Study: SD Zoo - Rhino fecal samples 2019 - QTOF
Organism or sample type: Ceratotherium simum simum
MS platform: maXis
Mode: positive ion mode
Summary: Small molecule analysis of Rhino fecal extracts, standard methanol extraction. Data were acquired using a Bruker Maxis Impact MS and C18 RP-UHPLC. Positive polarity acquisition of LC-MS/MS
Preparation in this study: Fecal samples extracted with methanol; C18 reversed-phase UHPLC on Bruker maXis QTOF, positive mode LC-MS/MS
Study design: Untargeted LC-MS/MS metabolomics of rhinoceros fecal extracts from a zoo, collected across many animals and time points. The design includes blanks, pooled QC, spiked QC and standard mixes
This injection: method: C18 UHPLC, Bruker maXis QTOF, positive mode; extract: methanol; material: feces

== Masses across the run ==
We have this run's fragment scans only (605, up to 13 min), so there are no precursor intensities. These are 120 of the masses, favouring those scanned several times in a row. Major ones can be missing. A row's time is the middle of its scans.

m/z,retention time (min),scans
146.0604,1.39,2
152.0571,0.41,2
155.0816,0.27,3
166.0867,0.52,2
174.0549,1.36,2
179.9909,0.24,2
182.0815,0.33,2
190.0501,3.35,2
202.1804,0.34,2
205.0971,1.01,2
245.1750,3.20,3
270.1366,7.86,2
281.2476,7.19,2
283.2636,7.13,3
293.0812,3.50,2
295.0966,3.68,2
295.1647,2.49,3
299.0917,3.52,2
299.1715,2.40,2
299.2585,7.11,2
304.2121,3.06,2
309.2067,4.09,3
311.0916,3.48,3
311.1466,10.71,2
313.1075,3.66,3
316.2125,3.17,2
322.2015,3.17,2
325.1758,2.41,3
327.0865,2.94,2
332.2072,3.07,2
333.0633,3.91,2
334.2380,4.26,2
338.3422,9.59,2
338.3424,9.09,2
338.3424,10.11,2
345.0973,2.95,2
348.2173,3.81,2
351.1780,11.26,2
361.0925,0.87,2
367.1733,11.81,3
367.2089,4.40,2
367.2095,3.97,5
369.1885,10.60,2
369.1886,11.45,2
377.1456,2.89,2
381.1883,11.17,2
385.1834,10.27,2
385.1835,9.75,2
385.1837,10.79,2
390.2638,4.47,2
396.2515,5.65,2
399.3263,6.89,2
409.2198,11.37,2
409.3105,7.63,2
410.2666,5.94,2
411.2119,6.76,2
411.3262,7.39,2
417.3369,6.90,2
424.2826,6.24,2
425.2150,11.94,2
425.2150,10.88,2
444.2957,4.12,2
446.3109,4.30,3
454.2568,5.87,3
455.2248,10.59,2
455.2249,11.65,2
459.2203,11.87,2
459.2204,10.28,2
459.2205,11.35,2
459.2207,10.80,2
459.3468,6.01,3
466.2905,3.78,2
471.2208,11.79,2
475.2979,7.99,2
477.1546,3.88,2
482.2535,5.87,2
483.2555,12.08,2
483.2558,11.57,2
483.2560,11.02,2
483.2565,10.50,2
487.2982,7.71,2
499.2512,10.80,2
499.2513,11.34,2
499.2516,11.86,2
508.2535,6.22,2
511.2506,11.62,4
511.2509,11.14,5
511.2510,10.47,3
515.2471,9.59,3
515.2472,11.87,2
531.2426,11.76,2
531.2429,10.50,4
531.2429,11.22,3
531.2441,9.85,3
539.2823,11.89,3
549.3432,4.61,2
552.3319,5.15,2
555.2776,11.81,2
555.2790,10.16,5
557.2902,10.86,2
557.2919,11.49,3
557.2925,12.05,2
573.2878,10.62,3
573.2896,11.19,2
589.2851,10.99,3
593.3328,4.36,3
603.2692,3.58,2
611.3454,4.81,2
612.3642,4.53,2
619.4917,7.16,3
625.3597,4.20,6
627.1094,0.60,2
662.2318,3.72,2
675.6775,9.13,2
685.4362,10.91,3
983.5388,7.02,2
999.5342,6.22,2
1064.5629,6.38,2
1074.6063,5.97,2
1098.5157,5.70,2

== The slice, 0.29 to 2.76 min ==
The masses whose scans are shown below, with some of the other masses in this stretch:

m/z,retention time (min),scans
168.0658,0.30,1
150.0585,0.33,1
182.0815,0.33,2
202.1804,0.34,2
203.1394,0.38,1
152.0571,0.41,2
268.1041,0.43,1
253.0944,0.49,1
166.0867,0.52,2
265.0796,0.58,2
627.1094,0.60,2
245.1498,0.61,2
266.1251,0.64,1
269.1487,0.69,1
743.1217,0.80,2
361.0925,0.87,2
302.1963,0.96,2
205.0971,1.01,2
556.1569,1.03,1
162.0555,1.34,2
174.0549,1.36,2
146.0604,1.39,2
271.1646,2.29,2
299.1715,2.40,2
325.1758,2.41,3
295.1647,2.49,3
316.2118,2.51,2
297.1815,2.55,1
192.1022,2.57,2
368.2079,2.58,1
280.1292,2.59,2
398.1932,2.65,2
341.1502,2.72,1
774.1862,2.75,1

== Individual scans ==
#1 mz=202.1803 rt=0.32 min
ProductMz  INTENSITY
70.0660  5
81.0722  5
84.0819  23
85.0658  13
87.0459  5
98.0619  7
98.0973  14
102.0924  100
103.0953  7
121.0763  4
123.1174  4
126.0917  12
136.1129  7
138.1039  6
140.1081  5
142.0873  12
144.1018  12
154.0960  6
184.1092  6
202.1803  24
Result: The ion is C11H24NO2+.
Ranked candidates for C11H23NO2 [M+H]+:
- 0.15 4-Hydroxy-1-(2-hydroxyethyl)-2,2,6,6-tetramethylpiperidine, CC1(C)CC(O)CC(C)(C)N1CCO
- 0.85 not listed
Assigned peaks:
- m/z 70.0660 C4H8N+
- m/z 84.0819 C5H10N+
- m/z 85.0658 C5H9O+
- m/z 98.0973 C6H12N+
- m/z 102.0924 C5H12NO+
- m/z 123.1174 C9H15+
- m/z 136.1129 C9H14N+
- m/z 140.1081 C8H14NO+
- m/z 144.1018 C7H14NO2+ (loss of C4H10)
- m/z 202.1803 C11H24NO2+ precursor

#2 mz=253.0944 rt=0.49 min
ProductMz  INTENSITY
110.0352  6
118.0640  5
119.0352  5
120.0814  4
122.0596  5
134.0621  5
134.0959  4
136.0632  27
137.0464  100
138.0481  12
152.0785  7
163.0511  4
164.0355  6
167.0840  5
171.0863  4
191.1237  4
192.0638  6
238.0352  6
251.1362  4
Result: C10H13N4O4+; most likely C10H12N4O4 as [M+H]+. No structure assigned. Class: Purine nucleosides.
Ranked candidates for C10H12N4O4 [M+H]+:
- 0.09 Deoxyinosine, O=c1[nH]cnc2c1ncn2C1CC(O)C(CO)O1
- 0.04 O=c1[nH]cnc2c1ncn2C1OC(CO)CC1O
- 0.87 not listed
Assigned peaks:
- m/z 110.0352 C4H4N3O+
- m/z 120.0814 C8H10N+
- m/z 136.0632 C7H8N2O+•
- m/z 137.0464 C5H5N4O+
- m/z 163.0511 C8H7N2O2+ (loss of C2H6N2O2)
- m/z 164.0355 C8H6NO3+ (loss of C2H7N3O)

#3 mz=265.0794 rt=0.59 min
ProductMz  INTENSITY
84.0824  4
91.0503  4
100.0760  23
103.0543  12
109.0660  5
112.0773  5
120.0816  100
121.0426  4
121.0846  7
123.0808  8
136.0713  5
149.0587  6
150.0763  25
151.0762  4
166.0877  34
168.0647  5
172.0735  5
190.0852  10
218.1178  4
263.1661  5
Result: [M+Na]+ of C10H14N2O5; a weak lead is 5-Methyl-3-deoxyuridine, Cc1cn(C2OC(CO)CC2O)c(=O)[nH]c1=O or something close to it. This ion alone may not settle the call.
Assigned peaks:
- m/z 91.0503 C2H7N2O2+
- m/z 100.0760 C5H10NO+
- m/z 103.0543 C8H7+
- m/z 109.0660 C7H9O+
- m/z 112.0773 C6H10NO+
- m/z 120.0816 C8H10N+
- m/z 123.0808 C8H11O+
- m/z 149.0587 C7H10NaO2+
- m/z 150.0763 C5H12NO4+
- m/z 151.0762 C9H11O2+
- m/z 166.0877 C9H12NO2+ (loss of CH2NNaO3)
- m/z 168.0647 C6H11NNaO3+ (loss of C4H3NO2)
- m/z 172.0735 C9H11NNaO+ (loss of CH3NO4)
- m/z 190.0852 C9H13NNaO2+ (loss of CHNO3)

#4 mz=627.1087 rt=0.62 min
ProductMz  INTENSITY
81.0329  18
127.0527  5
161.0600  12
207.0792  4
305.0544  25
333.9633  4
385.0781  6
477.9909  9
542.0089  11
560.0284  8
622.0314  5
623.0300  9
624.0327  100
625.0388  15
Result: Tentative composition C20H29N4O15P2+. Much of the strong signal is not assigned to this ion.

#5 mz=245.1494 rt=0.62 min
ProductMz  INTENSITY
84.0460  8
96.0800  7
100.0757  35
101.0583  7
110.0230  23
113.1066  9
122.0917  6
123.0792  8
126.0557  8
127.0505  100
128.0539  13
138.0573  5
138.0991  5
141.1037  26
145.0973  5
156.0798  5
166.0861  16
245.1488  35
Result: Small ions: 145.0973 C6H13N2O2+, 141.1037 C7H13N2O+, 127.0505 C5H7N2O2+, 126.0557 C6H8NO2+. No formula scored well. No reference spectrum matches.

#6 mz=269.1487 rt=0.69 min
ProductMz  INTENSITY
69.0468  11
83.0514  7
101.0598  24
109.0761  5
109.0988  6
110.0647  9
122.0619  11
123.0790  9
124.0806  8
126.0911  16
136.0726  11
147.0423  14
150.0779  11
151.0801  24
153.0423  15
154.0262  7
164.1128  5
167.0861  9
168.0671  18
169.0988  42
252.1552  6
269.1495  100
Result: Small ions: 109.0761 C6H9N2+. No formula scored well. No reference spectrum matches.

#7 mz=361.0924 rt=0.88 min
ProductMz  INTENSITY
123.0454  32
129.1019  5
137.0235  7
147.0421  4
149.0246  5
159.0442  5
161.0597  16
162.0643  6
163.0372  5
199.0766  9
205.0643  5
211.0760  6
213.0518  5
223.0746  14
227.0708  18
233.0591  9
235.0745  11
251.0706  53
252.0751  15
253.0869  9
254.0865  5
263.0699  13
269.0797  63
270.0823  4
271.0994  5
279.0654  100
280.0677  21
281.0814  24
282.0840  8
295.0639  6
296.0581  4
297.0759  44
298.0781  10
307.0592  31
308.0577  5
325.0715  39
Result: C18H17O8+; most likely C18H16O8 as [M+H]+. No structure assigned.
Assigned peaks:
- m/z 137.0235 C7H5O3+
- m/z 149.0246 C8H5O3+
- m/z 159.0442 C10H7O2+
- m/z 161.0597 C10H9O2+
- m/z 199.0766 C13H11O2+
- m/z 211.0760 C14H11O2+
- m/z 227.0708 C14H11O3+
- m/z 251.0706 C16H11O3+
- m/z 253.0869 C16H13O3+
- m/z 271.0994 C16H15O4+ (loss of C2H2O4)
- m/z 279.0654 C17H11O4+
- m/z 281.0814 C17H13O4+ (loss of CH4O4)
- m/z 297.0759 C17H13O5+ (loss of CH2O2 + H2O)
- m/z 325.0715 C18H13O6+ (loss of 2 H2O)

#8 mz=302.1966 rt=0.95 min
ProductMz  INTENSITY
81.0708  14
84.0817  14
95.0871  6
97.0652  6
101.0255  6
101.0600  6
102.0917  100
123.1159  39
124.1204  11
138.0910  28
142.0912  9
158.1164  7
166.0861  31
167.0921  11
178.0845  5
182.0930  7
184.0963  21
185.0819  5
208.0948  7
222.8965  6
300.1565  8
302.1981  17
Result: Tentative composition C15H28NO5+.
Ranked candidates for C15H27NO5 [M+H]+:
- 0.15 CC1(C)CC(OC(=O)CCC(=O)O)CC(C)(C)N1CCO
- 0.03 CCON1C(C)(C)CC(OC(=O)CCC(=O)O)CC1(C)C
- 0.82 not listed
Assigned peaks:
- m/z 81.0708 C6H9+
- m/z 84.0817 C5H10N+
- m/z 97.0652 C6H9O+
- m/z 101.0600 C5H9O2+
- m/z 102.0917 C5H12NO+
- m/z 185.0819 C9H13O4+
- m/z 302.1981 C15H28NO5+ precursor

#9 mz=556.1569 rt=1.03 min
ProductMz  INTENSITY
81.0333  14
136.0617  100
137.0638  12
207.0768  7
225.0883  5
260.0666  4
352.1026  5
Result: [M+H]+ of C20H26N7O10P; a weak lead is Cc1cn(C2CC(OP(=O)(O)OCC3OC(n4cnc5c(N)ncnc54)CC3O)C(CO)O2)c(=O)[nH]c1=O or something close to it.
Ranked candidates for C20H26N7O10P [M+H]+:
- 0.19 Cc1cn(C2CC(OP(=O)(O)OCC3OC(n4cnc5c(N)ncnc54)CC3O)C(CO)O2)c(=O)[nH]c1=O
- 0.09 Cc1cn(C2CC(O)C(COP(=O)(O)OC3CC(n4cnc5c(N)ncnc54)OC3CO)O2)c(=O)[nH]c1=O
- 0.72 not listed
Assigned peaks:
- m/z 81.0333 C5H5O+

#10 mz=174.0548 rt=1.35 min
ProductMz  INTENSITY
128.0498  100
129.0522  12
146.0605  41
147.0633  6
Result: Tentatively 2-quinolinecarboxylic acid, O=C(O)c1ccc2ccccc2n1 (C10H7NO2, [M+H]+).
Ranked candidates for C10H7NO2 [M+H]+:
- 0.64 2-quinolinecarboxylic acid, O=C(O)c1ccc2ccccc2n1
- 0.36 not listed
Assigned peaks:
- m/z 128.0498 C9H6N+ (loss of CH2O2)
- m/z 146.0605 C9H8NO+ (loss of CO)

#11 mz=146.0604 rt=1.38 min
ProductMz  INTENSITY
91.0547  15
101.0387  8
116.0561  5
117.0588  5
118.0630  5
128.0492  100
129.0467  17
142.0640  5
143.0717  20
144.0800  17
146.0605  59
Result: The ion is C9H8NO+. A better scan would help confirm this.
Assigned peaks:
- m/z 91.0547 C7H7+ (loss of C2HNO)
- m/z 101.0387 C8H5+ (loss of CH3NO)
- m/z 128.0492 C9H6N+ (loss of H2O)
- m/z 146.0605 C9H8NO+ precursor

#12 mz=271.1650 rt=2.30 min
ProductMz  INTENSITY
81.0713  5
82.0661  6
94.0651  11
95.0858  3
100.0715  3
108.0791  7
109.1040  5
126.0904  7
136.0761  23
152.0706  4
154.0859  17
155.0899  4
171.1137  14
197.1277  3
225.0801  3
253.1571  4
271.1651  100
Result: C13H23N2O4+; most likely C13H22N2O4 as [M+H]+. No structure assigned. A better scan would help confirm this.
Assigned peaks:
- m/z 82.0661 C5H8N+
- m/z 94.0651 C6H8N+
- m/z 95.0858 C7H11+
- m/z 136.0761 C8H10NO+
- m/z 152.0706 C8H10NO2+
- m/z 171.1137 C8H15N2O2+
- m/z 253.1571 C13H21N2O3+ (loss of H2O)
- m/z 271.1651 C13H23N2O4+ precursor

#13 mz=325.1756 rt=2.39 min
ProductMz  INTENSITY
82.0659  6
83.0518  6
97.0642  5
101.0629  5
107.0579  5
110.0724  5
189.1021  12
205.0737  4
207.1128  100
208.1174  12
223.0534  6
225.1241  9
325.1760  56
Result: Tentative composition C16H25N2O5+. The call may need more than this one scan.
Assigned peaks:
- m/z 82.0659 C5H8N+
- m/z 207.1128 C11H15N2O2+
- m/z 225.1241 C11H17N2O3+
- m/z 325.1760 C16H25N2O5+ precursor

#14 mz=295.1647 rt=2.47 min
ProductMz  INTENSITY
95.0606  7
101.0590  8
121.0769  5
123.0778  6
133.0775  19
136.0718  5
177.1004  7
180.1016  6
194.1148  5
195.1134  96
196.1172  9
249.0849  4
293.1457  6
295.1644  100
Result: Formula candidates: C15H23N2O4+, score 0.76. Top candidate: [M+H]+ of C15H22N2O4. Assuming C15H23N2O4+: fragments: 195.1134 C10H15N2O2+, 133.0775 C8H9N2+, 123.0778 C3H11N2O3+, 121.0769 C7H9N2+, 95.0606 C5H7N2+. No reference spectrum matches.

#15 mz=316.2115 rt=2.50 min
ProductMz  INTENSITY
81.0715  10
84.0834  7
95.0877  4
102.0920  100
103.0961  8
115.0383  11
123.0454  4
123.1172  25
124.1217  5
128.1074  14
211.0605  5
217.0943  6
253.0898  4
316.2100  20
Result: C16H30NO5+; most likely C16H29NO5 as [M+H]+. No structure assigned. A better scan would help confirm this.
Ranked candidates for C16H29NO5 [M+H]+:
- 0.09 COC(=O)CCC(=O)OCCN1C(C)(C)CC(O)CC1(C)C
- 0.03 CC1(C)CC(OC(=O)CCCC(=O)O)CC(C)(C)N1CCO (in silico)
- 0.03 COC(=O)CCC(=O)OC1CC(C)(C)N(CCO)C(C)(C)C1 (in silico)
- 0.85 not listed
Assigned peaks:
- m/z 102.0920 C5H12NO+
- m/z 123.1172 C9H15+
- m/z 128.1074 C7H14NO+
- m/z 316.2100 C16H30NO5+ precursor

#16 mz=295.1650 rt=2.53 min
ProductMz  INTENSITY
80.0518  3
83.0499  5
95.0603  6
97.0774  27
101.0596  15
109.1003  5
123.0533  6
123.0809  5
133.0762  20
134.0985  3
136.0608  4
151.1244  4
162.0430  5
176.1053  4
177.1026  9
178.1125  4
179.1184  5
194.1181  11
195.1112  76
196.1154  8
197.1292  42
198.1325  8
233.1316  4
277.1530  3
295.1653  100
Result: Tentative composition C15H23N2O4+. A better scan would help confirm this.
Assigned peaks:
- m/z 83.0499 C5H7O+
- m/z 95.0603 C5H7N2+
- m/z 97.0774 C5H9N2+
- m/z 101.0596 C5H9O2+
- m/z 123.0809 C8H11O+
- m/z 133.0762 C8H9N2+
- m/z 136.0608 C4H10NO4+
- m/z 151.1244 C9H15N2+
- m/z 177.1026 C10H13N2O+
- m/z 179.1184 C10H15N2O+
- m/z 194.1181 C11H16NO2+
- m/z 197.1292 C10H17N2O2+ (loss of C5H6O2)
- m/z 295.1653 C15H23N2O4+ precursor

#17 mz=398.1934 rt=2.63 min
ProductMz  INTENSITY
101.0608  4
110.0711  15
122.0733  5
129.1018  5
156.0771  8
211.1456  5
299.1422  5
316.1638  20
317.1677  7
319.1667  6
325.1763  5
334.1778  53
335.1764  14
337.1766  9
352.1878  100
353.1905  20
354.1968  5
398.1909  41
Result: Tentative composition C18H28N3O7+.
Assigned peaks:
- m/z 101.0608 C5H9O2+
- m/z 110.0711 C5H8N3+
- m/z 156.0771 C6H10N3O2+
- m/z 211.1456 C11H19N2O2+
- m/z 299.1422 C17H19N2O3+
- m/z 316.1638 C14H24N2O6+•
- m/z 319.1667 C17H23N2O4+ (loss of CH5NO3)
- m/z 325.1763 C16H25N2O5+ (loss of C2H3NO2)
- m/z 334.1778 C17H24N3O4+ (loss of CH2O2 + H2O)
- m/z 337.1766 C17H25N2O5+ (loss of CH3NO2)
- m/z 352.1878 C17H26N3O5+ (loss of CH2O2)
- m/z 398.1909 C18H28N3O7+ precursor

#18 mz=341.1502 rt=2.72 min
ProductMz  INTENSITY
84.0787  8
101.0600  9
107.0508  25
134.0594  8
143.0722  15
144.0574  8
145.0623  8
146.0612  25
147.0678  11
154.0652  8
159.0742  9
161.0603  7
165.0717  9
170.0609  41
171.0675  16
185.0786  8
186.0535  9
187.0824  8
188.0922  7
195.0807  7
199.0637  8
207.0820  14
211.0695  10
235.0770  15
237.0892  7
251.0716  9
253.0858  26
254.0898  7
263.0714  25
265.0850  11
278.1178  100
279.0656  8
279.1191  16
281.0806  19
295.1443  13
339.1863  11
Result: The ion is C19H21N2O4+.
Assigned peaks:
- m/z 101.0600 C5H9O2+
- m/z 145.0623 C5H9N2O3+
- m/z 146.0612 C9H8NO+
- m/z 147.0678 C9H9NO+•
- m/z 154.0652 C11H8N+
- m/z 161.0603 C10H9O2+
- m/z 165.0717 C13H9+
- m/z 170.0609 C11H8NO+
- m/z 188.0922 C8H14NO4+
- m/z 195.0807 C14H11O+
- m/z 207.0820 C15H11O+
- m/z 235.0770 C16H11O2+
- m/z 237.0892 C11H13N2O4+
- m/z 251.0716 C16H11O3+ (loss of C3H10N2O)
- m/z 263.0714 C17H11O3+
- m/z 278.1178 C18H16NO2+ (loss of CH5NO2)
- m/z 295.1443 C18H19N2O2+ (loss of CH2O2)

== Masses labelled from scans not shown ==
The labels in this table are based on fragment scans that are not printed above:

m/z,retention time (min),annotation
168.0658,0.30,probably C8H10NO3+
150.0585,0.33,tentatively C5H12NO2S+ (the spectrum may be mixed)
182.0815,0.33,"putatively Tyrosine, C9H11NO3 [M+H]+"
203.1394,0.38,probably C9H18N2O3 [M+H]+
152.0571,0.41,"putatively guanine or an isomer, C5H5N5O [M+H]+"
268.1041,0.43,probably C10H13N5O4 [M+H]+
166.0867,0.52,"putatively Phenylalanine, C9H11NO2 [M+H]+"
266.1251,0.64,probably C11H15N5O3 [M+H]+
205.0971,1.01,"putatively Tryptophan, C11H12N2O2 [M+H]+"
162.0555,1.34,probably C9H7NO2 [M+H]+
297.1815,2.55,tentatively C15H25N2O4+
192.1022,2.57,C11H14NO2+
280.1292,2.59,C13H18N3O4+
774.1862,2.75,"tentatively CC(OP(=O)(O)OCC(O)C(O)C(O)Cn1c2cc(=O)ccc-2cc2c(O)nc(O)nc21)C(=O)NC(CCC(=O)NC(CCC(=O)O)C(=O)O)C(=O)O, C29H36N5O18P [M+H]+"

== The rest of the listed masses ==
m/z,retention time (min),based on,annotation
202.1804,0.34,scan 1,C11H24NO2+
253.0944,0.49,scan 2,probably C10H12N4O4 [M+H]+
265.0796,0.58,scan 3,"tentatively 5-Methyl-3-deoxyuridine or an isomer, C10H14N2O5 [M+Na]+"
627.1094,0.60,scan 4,tentatively C20H29N4O15P2+ (the spectrum may be mixed)
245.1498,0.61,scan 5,unknown
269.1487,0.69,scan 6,unknown
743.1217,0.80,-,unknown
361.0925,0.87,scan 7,probably C18H16O8 [M+H]+
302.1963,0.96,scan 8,tentatively C15H28NO5+
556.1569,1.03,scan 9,"tentatively Cc1cn(C2CC(OP(=O)(O)OCC3OC(n4cnc5c(N)ncnc54)CC3O)C(CO)O2)c(=O)[nH]c1=O or an isomer, C20H26N7O10P [M+H]+"
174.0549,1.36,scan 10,"tentatively 2-quinolinecarboxylic acid, C10H7NO2 [M+H]+"
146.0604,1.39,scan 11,probably C9H8NO+
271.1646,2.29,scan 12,probably C13H22N2O4 [M+H]+
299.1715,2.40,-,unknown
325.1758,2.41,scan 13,tentatively C16H25N2O5+
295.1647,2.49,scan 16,tentatively C15H23N2O4+
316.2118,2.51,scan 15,probably C16H29NO5 [M+H]+
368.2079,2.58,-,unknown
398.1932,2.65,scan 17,tentatively C18H28N3O7+
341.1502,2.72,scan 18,C19H21N2O4+